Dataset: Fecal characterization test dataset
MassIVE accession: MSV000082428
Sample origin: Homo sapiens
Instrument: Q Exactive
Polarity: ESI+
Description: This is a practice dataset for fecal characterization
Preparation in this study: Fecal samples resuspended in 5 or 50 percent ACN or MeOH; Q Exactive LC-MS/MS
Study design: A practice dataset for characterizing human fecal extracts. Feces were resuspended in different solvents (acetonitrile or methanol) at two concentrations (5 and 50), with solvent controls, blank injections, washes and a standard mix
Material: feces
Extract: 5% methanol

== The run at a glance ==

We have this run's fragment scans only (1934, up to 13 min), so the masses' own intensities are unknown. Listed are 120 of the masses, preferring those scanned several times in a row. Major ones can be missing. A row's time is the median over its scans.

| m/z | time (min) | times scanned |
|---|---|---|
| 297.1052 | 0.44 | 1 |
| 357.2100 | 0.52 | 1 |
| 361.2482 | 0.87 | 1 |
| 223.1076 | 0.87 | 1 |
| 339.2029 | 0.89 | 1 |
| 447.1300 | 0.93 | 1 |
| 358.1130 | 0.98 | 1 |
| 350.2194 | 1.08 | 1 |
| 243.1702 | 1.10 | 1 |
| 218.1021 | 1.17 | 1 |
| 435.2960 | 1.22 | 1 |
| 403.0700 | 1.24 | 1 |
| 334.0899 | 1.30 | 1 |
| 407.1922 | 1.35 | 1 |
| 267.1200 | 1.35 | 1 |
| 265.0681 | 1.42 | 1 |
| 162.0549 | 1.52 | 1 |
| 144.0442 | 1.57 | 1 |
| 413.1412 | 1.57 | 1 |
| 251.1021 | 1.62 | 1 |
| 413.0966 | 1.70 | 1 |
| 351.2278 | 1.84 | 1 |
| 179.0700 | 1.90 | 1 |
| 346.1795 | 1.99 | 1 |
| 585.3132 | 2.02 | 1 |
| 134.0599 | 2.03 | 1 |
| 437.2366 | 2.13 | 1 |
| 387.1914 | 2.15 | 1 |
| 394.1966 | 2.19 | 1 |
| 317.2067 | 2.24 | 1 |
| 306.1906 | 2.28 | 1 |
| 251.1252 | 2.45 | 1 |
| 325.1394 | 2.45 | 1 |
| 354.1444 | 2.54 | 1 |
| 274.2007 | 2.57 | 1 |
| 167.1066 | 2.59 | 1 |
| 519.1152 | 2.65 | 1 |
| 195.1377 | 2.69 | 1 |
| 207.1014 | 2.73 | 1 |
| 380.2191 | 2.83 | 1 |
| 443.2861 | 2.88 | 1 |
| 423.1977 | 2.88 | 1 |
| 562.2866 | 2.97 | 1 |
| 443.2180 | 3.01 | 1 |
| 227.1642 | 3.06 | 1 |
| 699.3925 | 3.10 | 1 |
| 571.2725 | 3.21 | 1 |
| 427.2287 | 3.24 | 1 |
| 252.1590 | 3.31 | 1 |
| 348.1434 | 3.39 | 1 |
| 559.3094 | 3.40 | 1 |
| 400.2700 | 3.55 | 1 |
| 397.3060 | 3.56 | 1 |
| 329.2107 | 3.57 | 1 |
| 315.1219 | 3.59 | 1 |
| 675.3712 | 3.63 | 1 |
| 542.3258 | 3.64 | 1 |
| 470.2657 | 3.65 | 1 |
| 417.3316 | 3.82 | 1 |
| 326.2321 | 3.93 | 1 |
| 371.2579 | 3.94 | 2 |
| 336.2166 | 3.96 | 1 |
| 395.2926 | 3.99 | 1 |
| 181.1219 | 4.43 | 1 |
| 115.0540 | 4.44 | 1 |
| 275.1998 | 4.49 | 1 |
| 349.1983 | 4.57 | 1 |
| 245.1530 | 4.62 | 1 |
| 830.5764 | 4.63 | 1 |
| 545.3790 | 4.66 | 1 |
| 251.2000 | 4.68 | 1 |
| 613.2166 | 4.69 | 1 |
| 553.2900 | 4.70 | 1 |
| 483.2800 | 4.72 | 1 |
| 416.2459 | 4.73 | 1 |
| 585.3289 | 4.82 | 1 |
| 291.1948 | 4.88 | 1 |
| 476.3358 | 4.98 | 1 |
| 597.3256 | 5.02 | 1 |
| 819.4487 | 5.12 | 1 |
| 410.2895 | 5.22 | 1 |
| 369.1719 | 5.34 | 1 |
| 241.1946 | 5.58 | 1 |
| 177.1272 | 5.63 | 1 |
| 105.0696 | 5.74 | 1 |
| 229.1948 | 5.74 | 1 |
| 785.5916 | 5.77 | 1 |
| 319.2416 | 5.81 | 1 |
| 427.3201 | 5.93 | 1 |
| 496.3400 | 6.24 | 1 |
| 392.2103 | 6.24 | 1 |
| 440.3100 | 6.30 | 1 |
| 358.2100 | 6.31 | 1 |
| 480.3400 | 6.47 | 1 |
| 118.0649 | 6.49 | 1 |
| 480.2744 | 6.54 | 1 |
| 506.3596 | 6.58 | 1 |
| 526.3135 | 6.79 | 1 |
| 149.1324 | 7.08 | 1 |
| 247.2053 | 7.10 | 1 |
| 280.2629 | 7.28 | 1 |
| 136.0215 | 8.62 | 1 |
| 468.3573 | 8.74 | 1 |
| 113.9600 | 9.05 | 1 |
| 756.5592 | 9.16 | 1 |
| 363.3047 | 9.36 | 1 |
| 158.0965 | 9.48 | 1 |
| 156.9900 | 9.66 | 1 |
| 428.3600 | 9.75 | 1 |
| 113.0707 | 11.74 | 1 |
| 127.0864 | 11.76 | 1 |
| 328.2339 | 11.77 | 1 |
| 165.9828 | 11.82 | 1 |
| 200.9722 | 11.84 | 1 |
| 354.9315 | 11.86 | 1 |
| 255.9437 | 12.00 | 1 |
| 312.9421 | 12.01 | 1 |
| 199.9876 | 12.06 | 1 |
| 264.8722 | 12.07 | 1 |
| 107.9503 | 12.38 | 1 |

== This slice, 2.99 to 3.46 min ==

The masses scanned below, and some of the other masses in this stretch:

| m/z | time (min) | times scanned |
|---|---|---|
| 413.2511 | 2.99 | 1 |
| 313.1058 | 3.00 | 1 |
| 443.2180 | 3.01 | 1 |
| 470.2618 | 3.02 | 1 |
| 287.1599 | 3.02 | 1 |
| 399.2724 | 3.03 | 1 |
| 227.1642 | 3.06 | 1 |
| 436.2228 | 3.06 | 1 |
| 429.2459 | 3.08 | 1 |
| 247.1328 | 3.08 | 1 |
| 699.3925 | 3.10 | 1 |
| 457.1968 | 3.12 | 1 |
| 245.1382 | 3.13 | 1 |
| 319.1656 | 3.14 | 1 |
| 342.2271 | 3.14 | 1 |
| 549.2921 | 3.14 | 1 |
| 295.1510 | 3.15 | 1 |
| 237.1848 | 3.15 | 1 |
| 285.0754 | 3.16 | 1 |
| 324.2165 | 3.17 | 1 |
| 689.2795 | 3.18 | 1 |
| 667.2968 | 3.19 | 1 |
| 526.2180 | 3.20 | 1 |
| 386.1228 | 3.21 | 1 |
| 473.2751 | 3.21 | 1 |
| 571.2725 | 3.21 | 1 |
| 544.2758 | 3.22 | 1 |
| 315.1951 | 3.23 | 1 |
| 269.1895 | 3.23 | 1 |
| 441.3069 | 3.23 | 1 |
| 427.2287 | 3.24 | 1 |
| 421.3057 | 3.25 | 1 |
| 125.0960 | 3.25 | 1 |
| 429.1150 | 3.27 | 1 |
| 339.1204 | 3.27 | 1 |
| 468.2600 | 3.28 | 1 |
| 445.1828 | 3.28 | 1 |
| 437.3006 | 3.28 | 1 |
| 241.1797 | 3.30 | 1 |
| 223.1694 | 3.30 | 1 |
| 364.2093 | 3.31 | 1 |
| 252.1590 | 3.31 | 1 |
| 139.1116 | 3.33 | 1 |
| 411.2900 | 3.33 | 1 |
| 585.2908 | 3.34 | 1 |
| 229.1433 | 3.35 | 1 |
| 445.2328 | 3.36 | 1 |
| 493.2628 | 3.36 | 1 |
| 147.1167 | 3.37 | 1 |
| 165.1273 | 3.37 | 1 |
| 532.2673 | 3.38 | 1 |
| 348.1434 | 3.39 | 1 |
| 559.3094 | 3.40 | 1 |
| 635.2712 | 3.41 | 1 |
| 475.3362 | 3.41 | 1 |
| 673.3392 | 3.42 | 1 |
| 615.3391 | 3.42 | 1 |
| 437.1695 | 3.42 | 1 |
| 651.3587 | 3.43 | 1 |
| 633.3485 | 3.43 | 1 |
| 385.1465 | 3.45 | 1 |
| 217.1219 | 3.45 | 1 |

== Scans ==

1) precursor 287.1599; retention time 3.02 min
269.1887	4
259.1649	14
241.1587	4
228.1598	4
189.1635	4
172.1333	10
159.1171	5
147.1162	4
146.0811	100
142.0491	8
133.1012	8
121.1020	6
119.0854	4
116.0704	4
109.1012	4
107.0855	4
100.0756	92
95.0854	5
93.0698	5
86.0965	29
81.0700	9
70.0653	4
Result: Ion C13H23N2O5+, likely [M+H]+ of C13H22N2O5; structure open. Class: Carboxylic acids and derivatives.
Annotated peaks:
- m/z 70.0653 C4H8N+
- m/z 81.0700 C6H9+
- m/z 86.0965 C5H12N+
- m/z 93.0698 C7H9+ loss of C6H14N2O5
- m/z 95.0854 C7H11+ loss of C6H12N2O5
- m/z 100.0756 C5H10NO+ loss of C8H13NO4
- m/z 121.1020 C9H13+ loss of C4H10N2O5
- m/z 133.1012 C10H13+ loss of C3H10N2O5
- m/z 142.0491 C6H8NO3+ loss of C7H15NO2
- m/z 146.0811 C6H12NO3+ loss of C7H11NO2
- m/z 159.1171 C12H15+
- m/z 172.1333 C9H18NO2+ loss of C4H5NO3
- m/z 259.1649 C12H23N2O4+ loss of CO

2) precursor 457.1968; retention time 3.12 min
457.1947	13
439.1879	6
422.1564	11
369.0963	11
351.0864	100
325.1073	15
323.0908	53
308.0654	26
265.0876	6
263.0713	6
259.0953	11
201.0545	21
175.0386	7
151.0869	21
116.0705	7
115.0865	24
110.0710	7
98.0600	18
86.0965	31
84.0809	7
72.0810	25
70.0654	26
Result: Small ions: 151.0869 C8H11N2O+, 116.0705 C5H10NO2+, 115.0865 C5H11N2O+, 110.0710 C5H8N3+, 98.0600 C5H8NO+, 86.0965 C5H12N+, 84.0809 C5H10N+, 72.0810 C4H10N+, 70.0654 C4H8N+. Often a marker: 86.0965 (leucine or isoleucine immonium), 70.0654 (proline immonium); isomers are possible.

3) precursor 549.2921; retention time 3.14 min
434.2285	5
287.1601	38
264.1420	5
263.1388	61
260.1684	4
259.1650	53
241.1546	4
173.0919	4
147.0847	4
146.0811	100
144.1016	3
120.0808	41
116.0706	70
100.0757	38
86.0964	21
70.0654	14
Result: Ion C27H41N4O8+, likely [M+H]+ of C27H40N4O8; structure open.
Annotated peaks:
- m/z 70.0654 C4H8N+
- m/z 86.0964 C5H12N+
- m/z 100.0757 C5H10NO+
- m/z 116.0706 C5H10NO2+
- m/z 120.0808 C8H10N+
- m/z 146.0811 C6H12NO3+
- m/z 259.1650 C12H23N2O4+
- m/z 263.1388 C14H19N2O3+
- m/z 287.1601 C13H23N2O5+
- m/z 434.2285 C22H32N3O6+ loss of C5H9NO2

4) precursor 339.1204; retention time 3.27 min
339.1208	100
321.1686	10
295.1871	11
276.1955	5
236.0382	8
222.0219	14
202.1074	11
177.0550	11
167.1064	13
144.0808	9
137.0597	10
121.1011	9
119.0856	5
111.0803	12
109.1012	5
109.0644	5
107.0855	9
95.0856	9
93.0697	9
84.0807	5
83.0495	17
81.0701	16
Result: Small ions: 144.0808 C10H10N+, 121.1011 C9H13+, 119.0856 C9H11+, 111.0803 C7H11O+, 109.1012 C8H13+, 107.0855 C8H11+, 95.0856 C7H11+, 93.0697 C7H9+, 84.0807 C5H10N+, 83.0495 C5H7O+, 81.0701 C6H9+. Often a marker: 84.0807 (lysine or pipecolate immonium); isomers are possible.

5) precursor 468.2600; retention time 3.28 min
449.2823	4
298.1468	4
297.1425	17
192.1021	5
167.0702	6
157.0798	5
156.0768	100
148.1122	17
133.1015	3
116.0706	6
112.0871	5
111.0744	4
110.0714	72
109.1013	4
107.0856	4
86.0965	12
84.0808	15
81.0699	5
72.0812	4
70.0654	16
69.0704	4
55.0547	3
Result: Small ions: 156.0768 C6H10N3O2+, 148.1122 C10H14N+, 116.0706 C5H10NO2+, 110.0714 C5H8N3+, 86.0965 C5H12N+, 84.0808 C5H10N+, 70.0654 C4H8N+. Often a marker: 110.0714 (histidine immonium), 84.0808 (lysine or pipecolate immonium), 70.0654 (proline immonium); isomers are possible. Candidate ion formulas, none certain: C25H34N5O4+, score 0.31.

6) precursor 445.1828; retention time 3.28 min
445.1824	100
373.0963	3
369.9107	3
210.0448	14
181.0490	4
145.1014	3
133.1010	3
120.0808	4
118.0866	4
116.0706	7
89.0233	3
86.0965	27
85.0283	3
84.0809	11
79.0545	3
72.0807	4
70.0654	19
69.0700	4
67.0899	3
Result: Small ions: 145.1014 C11H13+, 133.1010 C10H13+, 120.0808 C8H10N+, 118.0866 C5H12NO2+, 116.0706 C5H10NO2+, 89.0233 C3H5O3+, 86.0965 C5H12N+, 85.0283 C4H5O2+, 84.0809 C5H10N+, 79.0545 C6H7+, 72.0807 C4H10N+, 70.0654 C4H8N+, 69.0700 C5H9+. Often a marker: 120.0808 (phenylalanine immonium), 86.0965 (leucine or isoleucine immonium), 84.0809 (lysine or pipecolate immonium); isomers are possible.

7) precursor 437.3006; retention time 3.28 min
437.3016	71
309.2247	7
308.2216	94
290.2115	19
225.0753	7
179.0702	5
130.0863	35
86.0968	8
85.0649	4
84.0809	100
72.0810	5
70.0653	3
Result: Candidate ion formulas, none certain: C24H41N2O5+, score 0.79. Assuming C24H41N2O5+: fragment formulas: 308.2216 C18H30NO3+, 290.2115 C18H28NO2+, 225.0753 C11H13O5+, 179.0702 C10H11O3+, 130.0863 C6H12NO2+, 86.0968 C5H12N+, 84.0809 C5H10N+, 72.0810 C4H10N+.

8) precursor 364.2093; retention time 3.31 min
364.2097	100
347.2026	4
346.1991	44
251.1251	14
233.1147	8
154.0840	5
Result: Ion C18H31NNaO5+, likely [M+Na]+ of C18H31NO5; structure open.
Annotated peaks:
- m/z 154.0840 C6H13NNaO2+
- m/z 233.1147 C12H18NaO3+ loss of C6H13NO2
- m/z 251.1251 C12H20NaO4+ loss of C6H11NO
- m/z 346.1991 C18H29NNaO4+ loss of H2O
- m/z 364.2097 C18H31NNaO5+ precursor

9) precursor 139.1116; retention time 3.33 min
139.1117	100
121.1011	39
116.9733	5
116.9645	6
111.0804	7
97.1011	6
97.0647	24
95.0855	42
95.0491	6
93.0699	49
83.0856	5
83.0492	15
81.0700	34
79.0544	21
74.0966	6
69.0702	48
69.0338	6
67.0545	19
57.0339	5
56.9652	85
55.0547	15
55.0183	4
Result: The ion is C9H15O+.
Chance of each structure:
- Trans,cis-2,6-Nonadienal, CCC=CCCC=CC=O as [M+H]+: 0.10
- 4-Hydroxynonenal, CCCCCC(O)C=CC=O as [M+H-H2O]+: 0.05
- 2-prop-2-enylcyclohexan-1-one, C=CCC1CCCCC1=O as [M+H]+: 0.03
- none of these: 0.82
Annotated peaks:
- m/z 55.0183 C3H3O+ loss of C6H12
- m/z 55.0547 C4H7+ loss of C5H8O
- m/z 57.0339 C3H5O+ loss of C6H10
- m/z 67.0545 C5H7+ loss of C4H8O
- m/z 69.0338 C4H5O+ loss of C5H10
- m/z 69.0702 C5H9+ loss of C4H6O
- m/z 79.0544 C6H7+ loss of C3H8O
- m/z 81.0700 C6H9+ loss of C3H6O
- m/z 83.0492 C5H7O+ loss of C4H8
- m/z 83.0856 C6H11+ loss of C3H4O
- m/z 93.0699 C7H9+ loss of C2H6O
- m/z 95.0491 C6H7O+ loss of C3H8
- m/z 95.0855 C7H11+ loss of C2H4O
- m/z 97.0647 C6H9O+ loss of C3H6
- m/z 97.1011 C7H13+ loss of C2H2O
- m/z 111.0804 C7H11O+ loss of C2H4
- m/z 121.1011 C9H13+ loss of H2O
- m/z 139.1117 C9H15O+ precursor

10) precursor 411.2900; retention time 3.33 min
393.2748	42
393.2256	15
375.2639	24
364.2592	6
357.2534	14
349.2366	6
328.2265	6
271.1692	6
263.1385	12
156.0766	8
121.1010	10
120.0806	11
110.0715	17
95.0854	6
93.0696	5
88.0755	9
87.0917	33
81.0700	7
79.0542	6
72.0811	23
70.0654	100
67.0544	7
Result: Small ions: 156.0766 C6H10N3O2+, 121.1010 C9H13+, 120.0806 C8H10N+, 110.0715 C5H8N3+, 95.0854 C7H11+, 93.0696 C7H9+, 88.0755 C4H10NO+, 87.0917 C4H11N2+, 81.0700 C6H9+, 79.0542 C6H7+, 72.0811 C4H10N+, 70.0654 C4H8N+, 67.0544 C5H7+. Often a marker: 110.0715 (histidine immonium), 70.0654 (proline immonium); isomers are possible.

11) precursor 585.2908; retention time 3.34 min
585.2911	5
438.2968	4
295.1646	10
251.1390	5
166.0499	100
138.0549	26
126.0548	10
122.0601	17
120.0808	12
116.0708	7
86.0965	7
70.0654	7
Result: Small ions: 138.0549 C7H8NO2+, 126.0548 C6H8NO2+, 122.0601 C7H8NO+, 120.0808 C8H10N+, 116.0708 C5H10NO2+, 86.0965 C5H12N+, 70.0654 C4H8N+. Candidate ion formulas, none certain: C30H41N4O8+, score 0.16.

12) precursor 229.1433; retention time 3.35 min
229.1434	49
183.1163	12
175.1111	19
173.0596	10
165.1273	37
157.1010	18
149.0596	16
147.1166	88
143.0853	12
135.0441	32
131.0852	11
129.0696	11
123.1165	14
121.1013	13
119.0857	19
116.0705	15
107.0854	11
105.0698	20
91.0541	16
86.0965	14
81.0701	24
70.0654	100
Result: Neutral losses: 3 H2O to 175.1111, CH2O2 + H2O to 165.1273. Small ions: 165.1273 C11H17O+, 123.1165 C9H15+, 121.1013 C9H13+, 107.0854 C8H11+, 86.0965 C5H12N+, 81.0701 C6H9+, 70.0654 C4H8N+. Often a marker: 70.0654 (proline immonium); isomers are possible.

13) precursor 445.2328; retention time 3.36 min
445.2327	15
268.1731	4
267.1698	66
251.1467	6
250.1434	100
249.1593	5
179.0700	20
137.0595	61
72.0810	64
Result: Tentatively JBIR-94, COc1cc(CCC(=O)NCCCCNC(=O)CCc2ccc(O)c(OC)c2)ccc1O (C24H32N2O6, [M+H]+). Class: Phenols.
Chance of each structure for C24H32N2O6 [M+H]+:
- JBIR-94, COc1cc(CCC(=O)NCCCCNC(=O)CCc2ccc(O)c(OC)c2)ccc1O: 0.70
- none of these: 0.30
Annotated peaks:
- m/z 72.0810 C4H10N+
- m/z 137.0595 C8H9O2+
- m/z 179.0700 C10H11O3+
- m/z 249.1593 C14H21N2O2+ loss of C10H12O4
- m/z 250.1434 C14H20NO3+ loss of C10H13NO3
- m/z 267.1698 C14H23N2O3+ loss of C10H10O3
- m/z 445.2327 C24H33N2O6+ precursor

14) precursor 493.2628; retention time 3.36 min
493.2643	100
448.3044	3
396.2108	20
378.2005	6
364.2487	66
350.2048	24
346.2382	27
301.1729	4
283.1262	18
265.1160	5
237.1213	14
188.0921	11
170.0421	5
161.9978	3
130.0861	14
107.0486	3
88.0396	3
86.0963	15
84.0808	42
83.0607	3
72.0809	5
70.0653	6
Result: Tentative composition C22H38N4NaO7+. This spectrum alone may not be enough to confirm it.
Annotated peaks:
- m/z 70.0653 C4H8N+
- m/z 72.0809 C4H10N+
- m/z 83.0607 C4H7N2+
- m/z 84.0808 C5H10N+
- m/z 86.0963 C5H12N+
- m/z 88.0396 C3H6NO2+
- m/z 107.0486 C7H7O+
- m/z 130.0861 C6H12NO2+
- m/z 170.0421 C5H9NNaO4+
- m/z 188.0921 C8H14NO4+
- m/z 237.1213 C10H18N2NaO3+
- m/z 265.1160 C11H18N2NaO4+
- m/z 283.1262 C11H20N2NaO5+
- m/z 301.1729 C12H26N2NaO5+ loss of C10H12N2O2
- m/z 346.2382 C21H32NO3+ loss of CH6N3NaO4
- m/z 350.2048 C16H29N3NaO4+ loss of C6H9NO3
- m/z 364.2487 C21H34NO4+ loss of CH4N3NaO3
- m/z 378.2005 C17H29N3NaO5+ loss of C5H9NO2
- m/z 396.2108 C17H31N3NaO6+ loss of C5H7NO
- m/z 493.2643 C22H38N4NaO7+ precursor

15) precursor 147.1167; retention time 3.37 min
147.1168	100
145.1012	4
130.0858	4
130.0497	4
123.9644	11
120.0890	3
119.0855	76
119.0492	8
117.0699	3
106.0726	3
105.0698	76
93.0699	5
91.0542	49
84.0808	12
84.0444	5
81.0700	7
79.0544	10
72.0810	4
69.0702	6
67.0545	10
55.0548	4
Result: Neutral losses: C2H4 to 119.0855, C3H6 to 105.0698, C4H8 to 91.0542, C5H8 to 79.0544. Small ions: 145.1012 C11H13+, 119.0855 C9H11+, 105.0698 C8H9+, 93.0699 C7H9+, 91.0542 C7H7+, 81.0700 C6H9+, 79.0544 C6H7+, 69.0702 C5H9+, 67.0545 C5H7+. Often a marker: 91.0542 (benzyl or tropylium); isomers are possible.

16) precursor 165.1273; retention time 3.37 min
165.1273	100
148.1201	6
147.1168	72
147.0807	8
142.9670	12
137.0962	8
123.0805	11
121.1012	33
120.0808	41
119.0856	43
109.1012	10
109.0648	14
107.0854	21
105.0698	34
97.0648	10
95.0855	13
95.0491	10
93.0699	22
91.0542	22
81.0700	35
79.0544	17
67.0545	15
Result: Neutral losses: H2O to 147.1168, C3H6 to 123.0805, C2H6O to 119.0856, C4H8 to 109.0648. Small ions: 147.1168 C11H15+, 137.0962 C9H13O+, 123.0805 C8H11O+, 121.1012 C9H13+, 120.0808 C8H10N+, 119.0856 C9H11+, 109.1012 C8H13+, 109.0648 C7H9O+, 107.0854 C8H11+, 105.0698 C8H9+, 97.0648 C6H9O+, 95.0855 C7H11+, 95.0491 C6H7O+, 93.0699 C7H9+, 91.0542 C7H7+, 81.0700 C6H9+, 79.0544 C6H7+, 67.0545 C5H7+. Often a marker: 120.0808 (phenylalanine immonium), 91.0542 (benzyl or tropylium); isomers are possible.

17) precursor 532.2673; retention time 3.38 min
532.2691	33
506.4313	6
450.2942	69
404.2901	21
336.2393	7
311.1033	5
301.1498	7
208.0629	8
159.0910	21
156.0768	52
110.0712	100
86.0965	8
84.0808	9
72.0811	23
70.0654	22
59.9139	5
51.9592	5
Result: Small ions: 159.0910 C10H11N2+, 156.0768 C6H10N3O2+, 110.0712 C5H8N3+, 86.0965 C5H12N+, 84.0808 C5H10N+, 72.0811 C4H10N+, 70.0654 C4H8N+. Often a marker: 159.0910 (tryptophan immonium), 110.0712 (histidine immonium), 70.0654 (proline immonium); isomers are possible. Candidate ion formulas, none certain: C24H42N3O8S+, score 0.16.

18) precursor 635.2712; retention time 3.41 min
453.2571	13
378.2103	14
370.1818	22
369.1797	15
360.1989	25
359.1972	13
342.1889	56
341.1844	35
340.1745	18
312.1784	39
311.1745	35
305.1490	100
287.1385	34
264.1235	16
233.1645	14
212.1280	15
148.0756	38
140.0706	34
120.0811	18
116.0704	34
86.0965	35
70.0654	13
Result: Small ions: 140.0706 C7H10NO2+, 120.0811 C8H10N+, 116.0704 C5H10NO2+, 86.0965 C5H12N+, 70.0654 C4H8N+. Often a marker: 120.0811 (phenylalanine immonium), 86.0965 (leucine or isoleucine immonium); isomers are possible.

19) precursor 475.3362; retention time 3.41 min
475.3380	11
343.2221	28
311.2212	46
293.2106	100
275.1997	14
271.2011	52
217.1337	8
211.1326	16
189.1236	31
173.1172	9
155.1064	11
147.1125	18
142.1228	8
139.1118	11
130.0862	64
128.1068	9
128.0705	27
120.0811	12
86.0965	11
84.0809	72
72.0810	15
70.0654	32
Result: Tentative composition C24H47N2O7+.
Annotated peaks:
- m/z 70.0654 C4H8N+
- m/z 72.0810 C4H10N+
- m/z 84.0809 C5H10N+
- m/z 86.0965 C5H12N+
- m/z 120.0811 C8H10N+
- m/z 128.0705 C6H10NO2+
- m/z 128.1068 C7H14NO+
- m/z 130.0862 C6H12NO2+
- m/z 139.1118 C9H15O+
- m/z 142.1228 C8H16NO+
- m/z 147.1125 C6H15N2O2+
- m/z 155.1064 C9H15O2+
- m/z 173.1172 C9H17O3+
- m/z 189.1236 C8H17N2O3+
- m/z 211.1326 C12H19O3+
- m/z 217.1337 C13H17N2O+
- m/z 271.2011 C14H27N2O3+
- m/z 311.2212 C18H31O4+ loss of C6H16N2O3
- m/z 343.2221 C17H31N2O5+ loss of C7H16O2
- m/z 475.3380 C24H47N2O7+ precursor

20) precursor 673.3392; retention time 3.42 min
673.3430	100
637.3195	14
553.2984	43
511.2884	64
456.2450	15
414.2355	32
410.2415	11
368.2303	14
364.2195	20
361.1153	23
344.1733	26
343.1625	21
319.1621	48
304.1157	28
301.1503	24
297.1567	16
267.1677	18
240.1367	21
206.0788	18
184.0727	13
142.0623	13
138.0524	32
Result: Ion C32H50N4NaO10+, likely [M+Na]+ of C32H50N4O10; structure open. Class: Carboxylic acids and derivatives.
Chance of each structure for C32H50N4O10 [M+Na]+:
- CC(C)CC(NC(=O)C(Cc1ccccc1)NCC(=O)C(O)C(O)C(O)CO)C(=O)NC(CC(C)C)C(=O)N1CCCC1C(=O)O (in silico): 0.06
- CCC(C)C(NC(=O)C(Cc1ccccc1)NCC(=O)C(O)C(O)C(O)CO)C(=O)NC(CC(C)C)C(=O)N1CCCC1C(=O)O (in silico): 0.03
- CCC(C)C(NC(=O)C(CC(C)C)NC(=O)C(Cc1ccccc1)NCC(=O)C(O)C(O)C(O)CO)C(=O)N1CCCC1C(=O)O (in silico): 0.03
- none of these: 0.88
Annotated peaks:
- m/z 138.0524 C5H9NNaO2+
- m/z 142.0623 C8H9NNa+
- m/z 206.0788 C9H13NNaO3+
- m/z 267.1677 C12H24N2NaO3+
- m/z 304.1157 C14H19NNaO5+
- m/z 343.1625 C17H24N2NaO4+
- m/z 344.1733 C20H23N3NaO+
- m/z 364.2195 C17H31N3NaO4+
- m/z 368.2303 C20H31N3NaO2+
- m/z 410.2415 C22H33N3NaO3+
- m/z 414.2355 C21H33N3NaO4+
- m/z 456.2450 C23H35N3NaO5+
- m/z 511.2884 C26H40N4NaO5+ loss of C6H10O5
- m/z 673.3430 C32H50N4NaO10+ precursor

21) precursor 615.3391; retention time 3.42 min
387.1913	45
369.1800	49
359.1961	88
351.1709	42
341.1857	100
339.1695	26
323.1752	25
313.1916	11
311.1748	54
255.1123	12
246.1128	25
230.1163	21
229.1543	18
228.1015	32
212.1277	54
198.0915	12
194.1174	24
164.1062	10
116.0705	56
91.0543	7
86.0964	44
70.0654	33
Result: Small ions: 116.0705 C5H10NO2+, 91.0543 C7H7+, 86.0964 C5H12N+, 70.0654 C4H8N+. Often a marker: 86.0964 (leucine or isoleucine immonium), 70.0654 (proline immonium); isomers are possible.

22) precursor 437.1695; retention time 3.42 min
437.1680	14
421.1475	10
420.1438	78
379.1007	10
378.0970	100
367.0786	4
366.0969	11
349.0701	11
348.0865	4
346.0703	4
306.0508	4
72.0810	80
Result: Ion C24H25N2O6+, likely [M+H]+ of C24H24N2O6; structure open.
Annotated peaks:
- m/z 72.0810 C4H10N+
- m/z 348.0865 C20H14NO5+ loss of C4H11NO
- m/z 349.0701 C20H13O6+ loss of C4H12N2
- m/z 366.0969 C20H16NO6+ loss of C4H9N
- m/z 378.0970 C21H16NO6+ loss of C3H9N
- m/z 420.1438 C24H22NO6+ loss of NH3
- m/z 437.1680 C24H25N2O6+ precursor

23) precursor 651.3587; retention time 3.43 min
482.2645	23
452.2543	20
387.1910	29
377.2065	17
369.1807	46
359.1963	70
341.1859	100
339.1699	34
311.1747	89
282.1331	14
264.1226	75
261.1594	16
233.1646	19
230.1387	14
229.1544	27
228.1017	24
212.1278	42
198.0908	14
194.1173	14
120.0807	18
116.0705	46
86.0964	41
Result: Appears at about the same time as scan 20, and the two masses fit one molecule, C32H50N4O10, as [M+Na]+ there and [M+H]+ here. So this ion is probably C32H51N4O10+.
Annotated peaks:
- m/z 86.0964 C5H12N+
- m/z 116.0705 C5H10NO2+
- m/z 120.0807 C8H10N+
- m/z 194.1173 C11H16NO2+
- m/z 198.0908 C13H12NO+
- m/z 212.1278 C11H18NO3+
- m/z 228.1017 C14H14NO2+
- m/z 229.1544 C11H21N2O3+
- m/z 230.1387 C11H20NO4+
- m/z 233.1646 C14H21N2O+
- m/z 261.1594 C15H21N2O2+
- m/z 264.1226 C14H18NO4+
- m/z 282.1331 C14H20NO5+
- m/z 311.1747 C19H23N2O2+
- m/z 339.1699 C20H23N2O3+
- m/z 341.1859 C20H25N2O3+
- m/z 359.1963 C20H27N2O4+
- m/z 369.1807 C21H25N2O4+
- m/z 377.2065 C20H29N2O5+
- m/z 387.1910 C21H27N2O5+
- m/z 452.2543 C28H36O5+•
- m/z 482.2645 C29H38O6+•

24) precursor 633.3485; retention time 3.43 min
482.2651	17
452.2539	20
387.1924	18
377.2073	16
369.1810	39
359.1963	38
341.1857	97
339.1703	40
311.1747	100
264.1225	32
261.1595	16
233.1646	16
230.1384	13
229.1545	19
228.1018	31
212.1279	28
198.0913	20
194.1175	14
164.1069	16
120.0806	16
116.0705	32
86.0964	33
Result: Small ions: 164.1069 C10H14NO+, 120.0806 C8H10N+, 116.0705 C5H10NO2+, 86.0964 C5H12N+. Often a marker: 120.0806 (phenylalanine immonium), 86.0964 (leucine or isoleucine immonium); isomers are possible. Candidate ion formulas, none certain: C32H49N4O9+, score 0.15.

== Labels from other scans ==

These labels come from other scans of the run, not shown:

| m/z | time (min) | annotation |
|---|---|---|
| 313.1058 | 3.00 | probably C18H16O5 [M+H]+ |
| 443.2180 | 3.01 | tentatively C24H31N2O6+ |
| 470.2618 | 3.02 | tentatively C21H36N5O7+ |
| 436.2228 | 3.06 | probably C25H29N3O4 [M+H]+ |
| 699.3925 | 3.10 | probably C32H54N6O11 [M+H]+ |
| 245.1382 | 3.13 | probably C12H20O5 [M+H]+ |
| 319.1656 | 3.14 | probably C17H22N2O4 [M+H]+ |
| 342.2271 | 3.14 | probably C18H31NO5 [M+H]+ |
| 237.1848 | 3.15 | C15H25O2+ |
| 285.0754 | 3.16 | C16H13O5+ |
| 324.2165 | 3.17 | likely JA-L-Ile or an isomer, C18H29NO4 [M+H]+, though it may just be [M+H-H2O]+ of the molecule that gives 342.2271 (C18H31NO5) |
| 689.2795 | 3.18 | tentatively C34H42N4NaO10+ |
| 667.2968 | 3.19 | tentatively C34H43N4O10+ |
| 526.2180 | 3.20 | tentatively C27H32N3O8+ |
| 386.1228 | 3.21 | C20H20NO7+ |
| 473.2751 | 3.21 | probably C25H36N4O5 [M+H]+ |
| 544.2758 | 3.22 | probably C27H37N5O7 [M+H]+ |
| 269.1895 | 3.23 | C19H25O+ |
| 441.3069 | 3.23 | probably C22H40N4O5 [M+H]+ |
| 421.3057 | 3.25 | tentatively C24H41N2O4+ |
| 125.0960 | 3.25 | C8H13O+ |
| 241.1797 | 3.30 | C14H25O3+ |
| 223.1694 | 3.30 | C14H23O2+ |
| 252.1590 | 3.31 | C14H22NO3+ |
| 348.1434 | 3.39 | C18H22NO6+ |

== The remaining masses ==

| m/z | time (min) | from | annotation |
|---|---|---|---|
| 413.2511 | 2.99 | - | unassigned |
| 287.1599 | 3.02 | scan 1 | probably C13H22N2O5 [M+H]+ |
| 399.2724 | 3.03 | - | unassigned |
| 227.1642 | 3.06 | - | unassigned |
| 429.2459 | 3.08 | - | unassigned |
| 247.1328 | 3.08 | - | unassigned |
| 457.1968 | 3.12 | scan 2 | unassigned |
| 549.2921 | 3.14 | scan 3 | probably C27H40N4O8 [M+H]+ |
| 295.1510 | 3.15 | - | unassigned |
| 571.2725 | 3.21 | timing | probably [M+Na]+ of the molecule that gives 549.2921 (C27H40N4O8) |
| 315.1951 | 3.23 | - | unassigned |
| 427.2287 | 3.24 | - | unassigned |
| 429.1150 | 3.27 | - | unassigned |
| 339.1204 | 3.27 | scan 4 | unassigned |
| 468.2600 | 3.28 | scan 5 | unassigned |
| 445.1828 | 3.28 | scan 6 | unassigned |
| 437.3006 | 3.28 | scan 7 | unassigned |
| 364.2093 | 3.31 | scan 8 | probably C18H31NO5 [M+Na]+ |
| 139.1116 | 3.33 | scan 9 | C9H15O+ |
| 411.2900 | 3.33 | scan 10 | unassigned |
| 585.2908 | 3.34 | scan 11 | unassigned |
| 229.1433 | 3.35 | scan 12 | unassigned |
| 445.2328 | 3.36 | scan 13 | tentatively JBIR-94, C24H32N2O6 [M+H]+ |
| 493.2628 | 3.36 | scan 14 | tentatively C22H38N4NaO7+ |
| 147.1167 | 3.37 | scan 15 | unassigned |
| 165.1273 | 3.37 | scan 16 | unassigned |
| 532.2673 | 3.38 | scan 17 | unassigned |
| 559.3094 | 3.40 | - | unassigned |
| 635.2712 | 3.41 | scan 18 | unassigned |
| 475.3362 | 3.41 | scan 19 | tentatively C24H47N2O7+ |
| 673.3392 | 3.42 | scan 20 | probably C32H50N4O10 [M+Na]+ |
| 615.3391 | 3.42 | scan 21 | unassigned |
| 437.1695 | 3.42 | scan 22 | probably C24H24N2O6 [M+H]+ |
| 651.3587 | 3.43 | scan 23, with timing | probably [M+H]+ of the molecule that gives 673.3392 (C32H50N4O10) |
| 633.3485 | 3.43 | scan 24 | unassigned |
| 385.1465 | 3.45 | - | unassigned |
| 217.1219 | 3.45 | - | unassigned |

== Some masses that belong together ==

- At 3.14 min, 2 masses probably come from one molecule, C27H40N4O8: 549.2921 [M+H]+ and 571.2725 [M+Na]+.
- At 3.42 min, 2 masses probably come from one molecule, C32H50N4O10: 673.3392 [M+Na]+ and 651.3587 [M+H]+.